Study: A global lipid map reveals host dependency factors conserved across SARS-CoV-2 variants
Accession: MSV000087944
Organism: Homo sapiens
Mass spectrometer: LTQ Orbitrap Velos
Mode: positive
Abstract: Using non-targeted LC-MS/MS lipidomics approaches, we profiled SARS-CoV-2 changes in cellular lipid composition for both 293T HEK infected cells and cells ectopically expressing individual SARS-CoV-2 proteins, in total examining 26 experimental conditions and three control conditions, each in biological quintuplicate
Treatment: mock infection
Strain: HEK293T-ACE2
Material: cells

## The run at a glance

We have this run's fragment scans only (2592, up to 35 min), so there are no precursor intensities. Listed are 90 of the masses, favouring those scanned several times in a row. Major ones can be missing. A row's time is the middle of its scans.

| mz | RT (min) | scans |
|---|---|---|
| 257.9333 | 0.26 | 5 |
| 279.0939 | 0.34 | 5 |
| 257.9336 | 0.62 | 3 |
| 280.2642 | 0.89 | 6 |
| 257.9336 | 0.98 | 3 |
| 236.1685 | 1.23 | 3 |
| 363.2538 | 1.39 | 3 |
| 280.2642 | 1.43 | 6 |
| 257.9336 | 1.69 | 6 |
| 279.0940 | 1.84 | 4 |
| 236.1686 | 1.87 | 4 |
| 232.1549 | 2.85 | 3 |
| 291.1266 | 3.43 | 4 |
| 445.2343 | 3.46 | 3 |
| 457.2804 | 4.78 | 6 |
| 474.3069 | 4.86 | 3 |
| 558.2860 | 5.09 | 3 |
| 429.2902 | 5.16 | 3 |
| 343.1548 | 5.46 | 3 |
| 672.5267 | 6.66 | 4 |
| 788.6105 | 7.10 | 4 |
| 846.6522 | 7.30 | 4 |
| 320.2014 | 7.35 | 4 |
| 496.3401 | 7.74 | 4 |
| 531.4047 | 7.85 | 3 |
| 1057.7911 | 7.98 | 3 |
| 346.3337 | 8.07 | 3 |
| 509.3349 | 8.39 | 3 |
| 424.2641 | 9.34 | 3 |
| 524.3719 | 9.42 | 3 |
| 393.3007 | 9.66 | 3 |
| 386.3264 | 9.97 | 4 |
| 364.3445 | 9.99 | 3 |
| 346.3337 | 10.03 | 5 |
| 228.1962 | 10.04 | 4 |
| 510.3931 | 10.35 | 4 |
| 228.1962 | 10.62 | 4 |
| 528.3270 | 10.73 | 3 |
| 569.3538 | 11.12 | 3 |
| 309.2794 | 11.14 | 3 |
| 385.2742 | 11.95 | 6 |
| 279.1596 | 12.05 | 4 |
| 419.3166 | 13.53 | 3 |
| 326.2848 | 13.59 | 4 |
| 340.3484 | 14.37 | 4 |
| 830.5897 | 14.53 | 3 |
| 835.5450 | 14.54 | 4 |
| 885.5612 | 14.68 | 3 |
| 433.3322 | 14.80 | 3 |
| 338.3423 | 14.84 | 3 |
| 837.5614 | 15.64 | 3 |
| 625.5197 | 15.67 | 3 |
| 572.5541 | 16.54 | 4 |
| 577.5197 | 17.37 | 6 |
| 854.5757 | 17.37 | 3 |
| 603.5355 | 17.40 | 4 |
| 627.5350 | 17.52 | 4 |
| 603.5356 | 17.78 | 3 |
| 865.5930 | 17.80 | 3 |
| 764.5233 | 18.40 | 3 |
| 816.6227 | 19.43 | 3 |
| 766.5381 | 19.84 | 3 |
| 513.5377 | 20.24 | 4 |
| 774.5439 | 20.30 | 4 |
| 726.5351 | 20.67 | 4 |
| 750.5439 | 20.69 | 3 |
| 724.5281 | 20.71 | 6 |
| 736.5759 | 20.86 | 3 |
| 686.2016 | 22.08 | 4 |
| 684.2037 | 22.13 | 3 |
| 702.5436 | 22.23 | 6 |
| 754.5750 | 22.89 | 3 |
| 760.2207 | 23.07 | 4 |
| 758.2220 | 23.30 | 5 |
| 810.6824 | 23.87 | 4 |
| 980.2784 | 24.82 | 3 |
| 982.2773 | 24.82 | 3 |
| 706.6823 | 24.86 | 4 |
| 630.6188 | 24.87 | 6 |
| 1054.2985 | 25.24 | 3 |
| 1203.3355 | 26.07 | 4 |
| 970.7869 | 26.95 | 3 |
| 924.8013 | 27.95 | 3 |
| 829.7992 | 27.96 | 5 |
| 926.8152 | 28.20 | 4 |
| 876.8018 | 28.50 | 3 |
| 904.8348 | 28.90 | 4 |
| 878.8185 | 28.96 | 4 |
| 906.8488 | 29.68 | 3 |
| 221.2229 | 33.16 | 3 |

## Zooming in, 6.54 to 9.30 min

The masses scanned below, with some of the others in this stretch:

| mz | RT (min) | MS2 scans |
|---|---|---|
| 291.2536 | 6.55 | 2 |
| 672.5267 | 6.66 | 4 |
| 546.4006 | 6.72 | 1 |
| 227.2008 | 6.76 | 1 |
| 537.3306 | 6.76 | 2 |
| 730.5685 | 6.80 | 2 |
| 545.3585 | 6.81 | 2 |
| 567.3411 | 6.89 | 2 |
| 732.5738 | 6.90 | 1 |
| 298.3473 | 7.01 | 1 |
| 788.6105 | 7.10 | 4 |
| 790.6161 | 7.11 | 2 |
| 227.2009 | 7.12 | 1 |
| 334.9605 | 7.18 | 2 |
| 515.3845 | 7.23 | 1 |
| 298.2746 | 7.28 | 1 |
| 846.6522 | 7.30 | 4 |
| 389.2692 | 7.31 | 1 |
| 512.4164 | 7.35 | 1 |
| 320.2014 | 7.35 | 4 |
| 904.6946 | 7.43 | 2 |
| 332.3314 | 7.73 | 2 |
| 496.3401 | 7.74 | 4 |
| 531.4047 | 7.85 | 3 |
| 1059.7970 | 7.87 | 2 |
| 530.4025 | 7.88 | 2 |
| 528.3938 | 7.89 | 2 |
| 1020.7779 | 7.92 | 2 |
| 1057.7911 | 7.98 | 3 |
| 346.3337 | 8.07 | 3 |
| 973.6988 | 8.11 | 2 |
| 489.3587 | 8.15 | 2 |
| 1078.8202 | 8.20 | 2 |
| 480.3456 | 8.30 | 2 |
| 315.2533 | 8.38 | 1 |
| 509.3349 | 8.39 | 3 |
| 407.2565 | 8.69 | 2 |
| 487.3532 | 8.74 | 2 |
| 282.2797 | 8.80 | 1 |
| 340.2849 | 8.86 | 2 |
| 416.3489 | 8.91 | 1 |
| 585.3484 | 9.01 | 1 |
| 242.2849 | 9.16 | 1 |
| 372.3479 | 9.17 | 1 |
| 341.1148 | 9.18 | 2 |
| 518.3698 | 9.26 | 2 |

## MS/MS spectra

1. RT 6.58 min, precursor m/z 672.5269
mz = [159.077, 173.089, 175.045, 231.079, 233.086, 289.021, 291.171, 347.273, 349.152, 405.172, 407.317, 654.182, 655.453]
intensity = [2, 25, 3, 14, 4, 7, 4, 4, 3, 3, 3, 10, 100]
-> Ion formula C34H74NO11+; adduct and structure open. This scan alone may not settle the call. Much of the strong signal is not assigned to this ion.

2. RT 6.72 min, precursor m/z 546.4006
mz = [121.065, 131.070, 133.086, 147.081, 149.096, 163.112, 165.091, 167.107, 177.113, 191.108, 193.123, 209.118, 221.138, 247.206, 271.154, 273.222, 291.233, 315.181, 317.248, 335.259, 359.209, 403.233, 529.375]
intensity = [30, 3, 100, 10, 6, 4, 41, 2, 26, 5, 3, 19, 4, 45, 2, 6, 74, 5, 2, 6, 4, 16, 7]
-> Tentatively CCCCCCCCCc1ccc(OCCOCCOCCOCCOCCOCCOCCO)cc1 or a related isomer (C29H52O8, [M+NH4]+). (p = 0.51).
Ranked candidates for C29H52O8 [M+NH4]+: CCCCCCCCCc1ccc(OCCOCCOCCOCCOCCOCCOCCO)cc1: 0.21 | CCCCCCC(C)(C)c1ccc(OCCOCCOCCOCCOCCOCCOCCO)cc1: 0.17 | something else: 0.62
Annotated peaks: m/z 121.065 C8H9O+ | m/z 147.081 C10H11O+ | m/z 149.096 C10H13O+ | m/z 165.091 C10H13O2+ | m/z 191.108 C12H15O2+ | m/z 209.118 C12H17O3+ | m/z 247.206 C17H27O+ | m/z 273.222 C19H29O+ | m/z 291.233 C19H31O2+ | m/z 315.181 C16H27O6+ | m/z 403.233 C20H35O8+ | m/z 529.375 C29H53O8+ loss of NH3

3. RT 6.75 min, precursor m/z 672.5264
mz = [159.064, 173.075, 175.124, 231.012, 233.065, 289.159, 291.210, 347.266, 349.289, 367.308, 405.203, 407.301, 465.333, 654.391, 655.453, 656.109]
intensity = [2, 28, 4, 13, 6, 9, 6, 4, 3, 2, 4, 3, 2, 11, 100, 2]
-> Ion formula C34H74NO11+; adduct and structure open. This scan alone may not settle the call. Much of the strong signal is not assigned to this ion.

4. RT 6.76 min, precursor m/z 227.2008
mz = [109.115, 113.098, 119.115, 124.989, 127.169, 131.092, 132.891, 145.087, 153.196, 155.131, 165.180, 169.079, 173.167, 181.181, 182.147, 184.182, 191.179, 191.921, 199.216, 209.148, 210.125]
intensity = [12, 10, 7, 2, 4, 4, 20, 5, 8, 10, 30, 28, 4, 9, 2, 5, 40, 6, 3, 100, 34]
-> Ion formula probably C14H27O2+. This scan alone may not settle the call. Much of the strong signal is not assigned to this ion.

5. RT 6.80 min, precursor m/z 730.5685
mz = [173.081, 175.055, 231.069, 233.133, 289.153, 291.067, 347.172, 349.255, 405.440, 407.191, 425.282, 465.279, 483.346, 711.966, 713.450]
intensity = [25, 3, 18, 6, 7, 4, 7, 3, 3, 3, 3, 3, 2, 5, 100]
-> Ion formula probably C37H80NO12+. This scan alone may not settle the call. Much of the strong signal is not assigned to this ion.

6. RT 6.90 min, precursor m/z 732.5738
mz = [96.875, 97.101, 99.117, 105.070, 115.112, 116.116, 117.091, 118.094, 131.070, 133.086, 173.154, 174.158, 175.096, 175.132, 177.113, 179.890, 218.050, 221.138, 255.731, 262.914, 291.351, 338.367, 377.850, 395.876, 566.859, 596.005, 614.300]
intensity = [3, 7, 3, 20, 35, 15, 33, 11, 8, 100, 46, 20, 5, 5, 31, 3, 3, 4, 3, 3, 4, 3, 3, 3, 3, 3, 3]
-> Ion formula probably C37H80NO12+. What was isolated is the M+2 isotope of that ion. (p = 0.67)

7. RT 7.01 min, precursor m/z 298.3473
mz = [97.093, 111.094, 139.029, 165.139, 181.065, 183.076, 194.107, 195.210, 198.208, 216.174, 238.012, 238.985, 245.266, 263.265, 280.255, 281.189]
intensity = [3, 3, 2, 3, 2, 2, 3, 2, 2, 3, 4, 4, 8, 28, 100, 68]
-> Ion formula probably C20H44N+. Much of the strong signal is not assigned to this ion.

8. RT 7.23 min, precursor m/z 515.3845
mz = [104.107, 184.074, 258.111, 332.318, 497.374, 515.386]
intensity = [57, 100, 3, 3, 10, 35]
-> Formula only (level 4): C31H50N2O4, [M+H]+.
Annotated peaks: m/z 104.107 C5H14NO+ | m/z 497.374 C31H49N2O3+ loss of H2O | m/z 515.386 C31H51N2O4+ precursor

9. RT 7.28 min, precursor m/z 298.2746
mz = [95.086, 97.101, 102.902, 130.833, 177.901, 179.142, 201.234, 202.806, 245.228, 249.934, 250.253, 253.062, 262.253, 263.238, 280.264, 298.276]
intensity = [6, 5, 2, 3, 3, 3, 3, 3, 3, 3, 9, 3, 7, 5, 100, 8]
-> Tentatively the lipid SPB 18:2;O2 (C18H35NO2, [M+H]+). (p = 0.63).
Annotated peaks: m/z 95.086 C7H11+ | m/z 97.101 C7H13+ | m/z 250.253 C17H32N+ loss of CH4O2 | m/z 262.253 C18H32N+ loss of 2 H2O | m/z 263.238 C18H31O+ loss of H2O + NH3 | m/z 280.264 C18H34NO+ loss of H2O | m/z 298.276 C18H36NO2+ precursor

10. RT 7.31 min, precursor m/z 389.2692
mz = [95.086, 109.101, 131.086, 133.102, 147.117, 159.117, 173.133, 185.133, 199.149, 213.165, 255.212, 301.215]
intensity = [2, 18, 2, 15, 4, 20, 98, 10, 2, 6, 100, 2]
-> Ion formula C24H37O4+; adduct and structure open. (p = 1.00).
Annotated peaks: m/z 109.101 C8H13+ | m/z 133.102 C10H13+ | m/z 159.117 C12H15+ | m/z 173.133 C13H17+ | m/z 185.133 C14H17+ | m/z 213.165 C16H21+ | m/z 255.212 C19H27+

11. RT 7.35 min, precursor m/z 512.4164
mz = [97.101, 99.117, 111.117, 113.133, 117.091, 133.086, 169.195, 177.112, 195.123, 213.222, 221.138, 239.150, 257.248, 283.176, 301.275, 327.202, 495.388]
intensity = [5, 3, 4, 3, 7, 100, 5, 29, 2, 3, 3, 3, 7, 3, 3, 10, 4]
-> Likely formula C26H54O8 ([M+NH4]+, ion C26H58NO8+). (p = 0.92).
Ranked candidates for C26H54O8 [M+NH4]+: Dodecylheptaglycol, CCCCCCCCCCCCOCCOCCOCCOCCOCCOCCOCCO: 0.38 | CCCCCCCCCCC(C)OCCOCCOCCOCCOCCOCCOCCO (in silico): 0.04 | CCCCCCCC(CCCC)OCCOCCOCCOCCOCCOCCOCCO: 0.04 | something else: 0.54
Annotated peaks: m/z 97.101 C7H13+ | m/z 117.091 C6H13O2+ | m/z 133.086 C6H13O3+ | m/z 169.195 C12H25+ | m/z 177.112 C8H17O4+ | m/z 257.248 C16H33O2+ | m/z 327.202 C14H31O8+

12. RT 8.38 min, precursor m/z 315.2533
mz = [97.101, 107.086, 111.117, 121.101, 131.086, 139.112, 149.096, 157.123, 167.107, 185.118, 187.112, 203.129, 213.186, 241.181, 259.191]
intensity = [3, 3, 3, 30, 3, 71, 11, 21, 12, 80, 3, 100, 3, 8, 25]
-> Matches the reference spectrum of Dibutyl sebacate. Formula C18H34O4, ion [M+H]+, structure CCCCOC(=O)CCCCCCCCC(=O)OCCCC.
Annotated peaks: m/z 97.101 C7H13+ | m/z 107.086 C8H11+ | m/z 111.117 C8H15+ | m/z 121.101 C9H13+ | m/z 131.086 C10H11+ | m/z 139.112 C9H15O+ | m/z 149.096 C10H13O+ | m/z 157.123 C9H17O2+ (piece *CCCCC(=O)OCCCC) | m/z 167.107 C10H15O2+ | m/z 185.118 C10H17O3+ | m/z 203.129 C10H19O4+ | m/z 213.186 C13H25O2+ (piece *CCCCCCCCC(=O)OCCCC) | m/z 259.191 C14H27O4+ (piece *OC(=O)CCCCCCCCC(=O)OCCCC)

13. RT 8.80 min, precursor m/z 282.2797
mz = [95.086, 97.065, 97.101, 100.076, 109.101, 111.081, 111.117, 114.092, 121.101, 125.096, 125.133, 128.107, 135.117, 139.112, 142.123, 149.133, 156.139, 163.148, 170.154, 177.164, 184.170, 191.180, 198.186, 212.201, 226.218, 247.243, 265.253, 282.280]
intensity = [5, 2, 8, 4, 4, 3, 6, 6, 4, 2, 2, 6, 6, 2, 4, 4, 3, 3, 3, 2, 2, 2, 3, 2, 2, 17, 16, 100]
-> C18H35NO, seen as [M+H]+: FA 18:1 amide. The chain is known only by its carbons and double bonds.
Annotated peaks: m/z 95.086 C7H11+ | m/z 97.065 C6H9O+ | m/z 97.101 C7H13+ | m/z 100.076 C5H10NO+ | m/z 109.101 C8H13+ | m/z 111.081 C7H11O+ | m/z 111.117 C8H15+ | m/z 114.092 C6H12NO+ | m/z 121.101 C9H13+ | m/z 125.096 C8H13O+ | m/z 125.133 C9H17+ | m/z 128.107 C7H14NO+ | m/z 135.117 C10H15+ | m/z 139.112 C9H15O+ | m/z 142.123 C8H16NO+ | m/z 149.133 C11H17+ | m/z 156.139 C9H18NO+ | m/z 170.154 C10H20NO+ | m/z 184.170 C11H22NO+ loss of C7H14 | m/z 198.186 C12H24NO+ loss of C6H12 | m/z 212.201 C13H26NO+ loss of C5H10 | m/z 226.218 C14H28NO+ loss of C4H8 | m/z 247.243 C18H31+ loss of H2O + NH3 | m/z 265.253 C18H33O+ loss of NH3 | m/z 282.280 C18H36NO+ precursor

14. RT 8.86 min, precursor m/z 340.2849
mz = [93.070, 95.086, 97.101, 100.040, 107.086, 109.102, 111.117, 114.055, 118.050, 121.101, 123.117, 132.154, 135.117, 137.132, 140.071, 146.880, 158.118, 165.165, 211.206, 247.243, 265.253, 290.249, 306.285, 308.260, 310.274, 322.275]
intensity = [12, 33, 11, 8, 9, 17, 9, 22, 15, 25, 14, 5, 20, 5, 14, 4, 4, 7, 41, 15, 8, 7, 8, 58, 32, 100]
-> Ion formula C20H38NO3+; adduct and structure open. (p = 0.99).
Annotated peaks: m/z 93.070 C7H9+ | m/z 95.086 C7H11+ | m/z 97.101 C7H13+ | m/z 100.040 C4H6NO2+ | m/z 107.086 C8H11+ | m/z 109.102 C8H13+ | m/z 111.117 C8H15+ | m/z 114.055 C5H8NO2+ | m/z 118.050 C4H8NO3+ | m/z 121.101 C9H13+ | m/z 123.117 C9H15+ | m/z 135.117 C10H15+ | m/z 137.132 C10H17+ | m/z 140.071 C7H10NO2+ | m/z 158.118 C8H16NO2+ | m/z 165.165 C12H21+ | m/z 211.206 C14H27O+ | m/z 247.243 C18H31+ loss of C2H7NO3 | m/z 265.253 C18H33O+ loss of C2H5NO2 | m/z 290.249 C19H32NO+ | m/z 308.260 C19H34NO2+ loss of CH4O | m/z 310.274 C19H36NO2+ loss of CH2O | m/z 322.275 C20H36NO2+ loss of H2O

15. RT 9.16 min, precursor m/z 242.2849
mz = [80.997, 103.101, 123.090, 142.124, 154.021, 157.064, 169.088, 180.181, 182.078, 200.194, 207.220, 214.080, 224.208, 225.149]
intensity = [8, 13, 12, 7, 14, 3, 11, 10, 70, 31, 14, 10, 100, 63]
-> Ion formula probably C16H36N+. Much of the strong signal is not assigned to this ion.

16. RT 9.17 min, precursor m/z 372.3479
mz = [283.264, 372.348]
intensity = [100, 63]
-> Ion formula probably C22H46NO3+. (p = 0.88).
Annotated peaks: m/z 283.264 C18H35O2+ loss of C4H11NO | m/z 372.348 C22H46NO3+ precursor

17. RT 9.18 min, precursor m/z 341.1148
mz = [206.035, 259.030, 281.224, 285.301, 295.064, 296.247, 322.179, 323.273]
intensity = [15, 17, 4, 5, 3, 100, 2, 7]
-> Ion formula C19H21N2S2+; adduct and structure open. This scan alone may not settle the call. Much of the strong signal is not assigned to this ion.

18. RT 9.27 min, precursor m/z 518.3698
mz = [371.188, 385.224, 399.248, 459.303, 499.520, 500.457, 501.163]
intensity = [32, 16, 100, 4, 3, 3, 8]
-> Ion formula probably C27H52NO8+. This scan alone may not settle the call. Much of the strong signal is not assigned to this ion.

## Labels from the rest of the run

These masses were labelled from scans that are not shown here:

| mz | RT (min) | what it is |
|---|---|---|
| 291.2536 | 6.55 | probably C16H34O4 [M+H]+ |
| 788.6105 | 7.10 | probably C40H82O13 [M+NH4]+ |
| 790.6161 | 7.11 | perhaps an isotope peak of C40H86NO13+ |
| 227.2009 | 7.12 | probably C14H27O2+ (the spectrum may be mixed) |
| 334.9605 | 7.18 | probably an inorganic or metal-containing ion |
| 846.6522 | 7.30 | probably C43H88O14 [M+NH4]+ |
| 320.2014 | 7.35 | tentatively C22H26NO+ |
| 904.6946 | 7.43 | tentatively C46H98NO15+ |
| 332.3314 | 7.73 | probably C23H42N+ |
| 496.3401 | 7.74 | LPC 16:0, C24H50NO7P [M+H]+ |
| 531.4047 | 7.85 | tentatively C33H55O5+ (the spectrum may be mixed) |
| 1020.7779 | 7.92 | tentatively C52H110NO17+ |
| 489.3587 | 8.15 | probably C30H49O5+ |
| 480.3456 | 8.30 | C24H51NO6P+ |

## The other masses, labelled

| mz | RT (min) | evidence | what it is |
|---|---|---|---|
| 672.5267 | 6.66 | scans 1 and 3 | probably C34H74NO11+ (the spectrum may be mixed) |
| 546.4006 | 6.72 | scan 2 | tentatively CCCCCCCCCc1ccc(OCCOCCOCCOCCOCCOCCOCCO)cc1 or an isomer, C29H52O8 [M+NH4]+, usually a lab contaminant |
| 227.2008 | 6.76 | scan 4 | tentatively C14H27O2+ (the spectrum may be mixed) |
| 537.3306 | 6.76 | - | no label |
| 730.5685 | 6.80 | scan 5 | tentatively C37H80NO12+ (the spectrum may be mixed) |
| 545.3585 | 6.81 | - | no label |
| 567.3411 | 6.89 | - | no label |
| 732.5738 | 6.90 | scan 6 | perhaps an isotope peak of C37H80NO12+ |
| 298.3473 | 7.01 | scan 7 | tentatively C20H44N+ (the spectrum may be mixed) |
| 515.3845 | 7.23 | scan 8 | probably C31H50N2O4 [M+H]+ |
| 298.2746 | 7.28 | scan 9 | tentatively SPB 18:2;O2, C18H35NO2 [M+H]+ |
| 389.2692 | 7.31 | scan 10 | C24H37O4+ |
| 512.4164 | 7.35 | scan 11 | probably C26H54O8 [M+NH4]+ |
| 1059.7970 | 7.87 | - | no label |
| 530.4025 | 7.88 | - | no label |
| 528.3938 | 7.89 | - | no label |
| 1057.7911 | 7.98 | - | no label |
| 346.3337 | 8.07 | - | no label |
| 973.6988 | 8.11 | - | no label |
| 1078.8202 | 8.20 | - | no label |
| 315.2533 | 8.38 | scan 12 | putatively Dibutyl sebacate, C18H34O4 [M+H]+, usually a lab contaminant |
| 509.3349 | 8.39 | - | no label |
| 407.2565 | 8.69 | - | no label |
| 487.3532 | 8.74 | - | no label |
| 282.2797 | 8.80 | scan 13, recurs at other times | putatively FA 18:1 amide, C18H35NO [M+H]+, usually a lab contaminant (perhaps background, or a peak's tail) |
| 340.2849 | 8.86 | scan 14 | C20H38NO3+ |
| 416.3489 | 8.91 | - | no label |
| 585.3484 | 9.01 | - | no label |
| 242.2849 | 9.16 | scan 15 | tentatively C16H36N+ (the spectrum may be mixed) |
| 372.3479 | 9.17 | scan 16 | tentatively C22H46NO3+ |
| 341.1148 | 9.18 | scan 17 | probably C19H21N2S2+ (the spectrum may be mixed) |
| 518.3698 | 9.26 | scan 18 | tentatively C27H52NO8+ (the spectrum may be mixed) |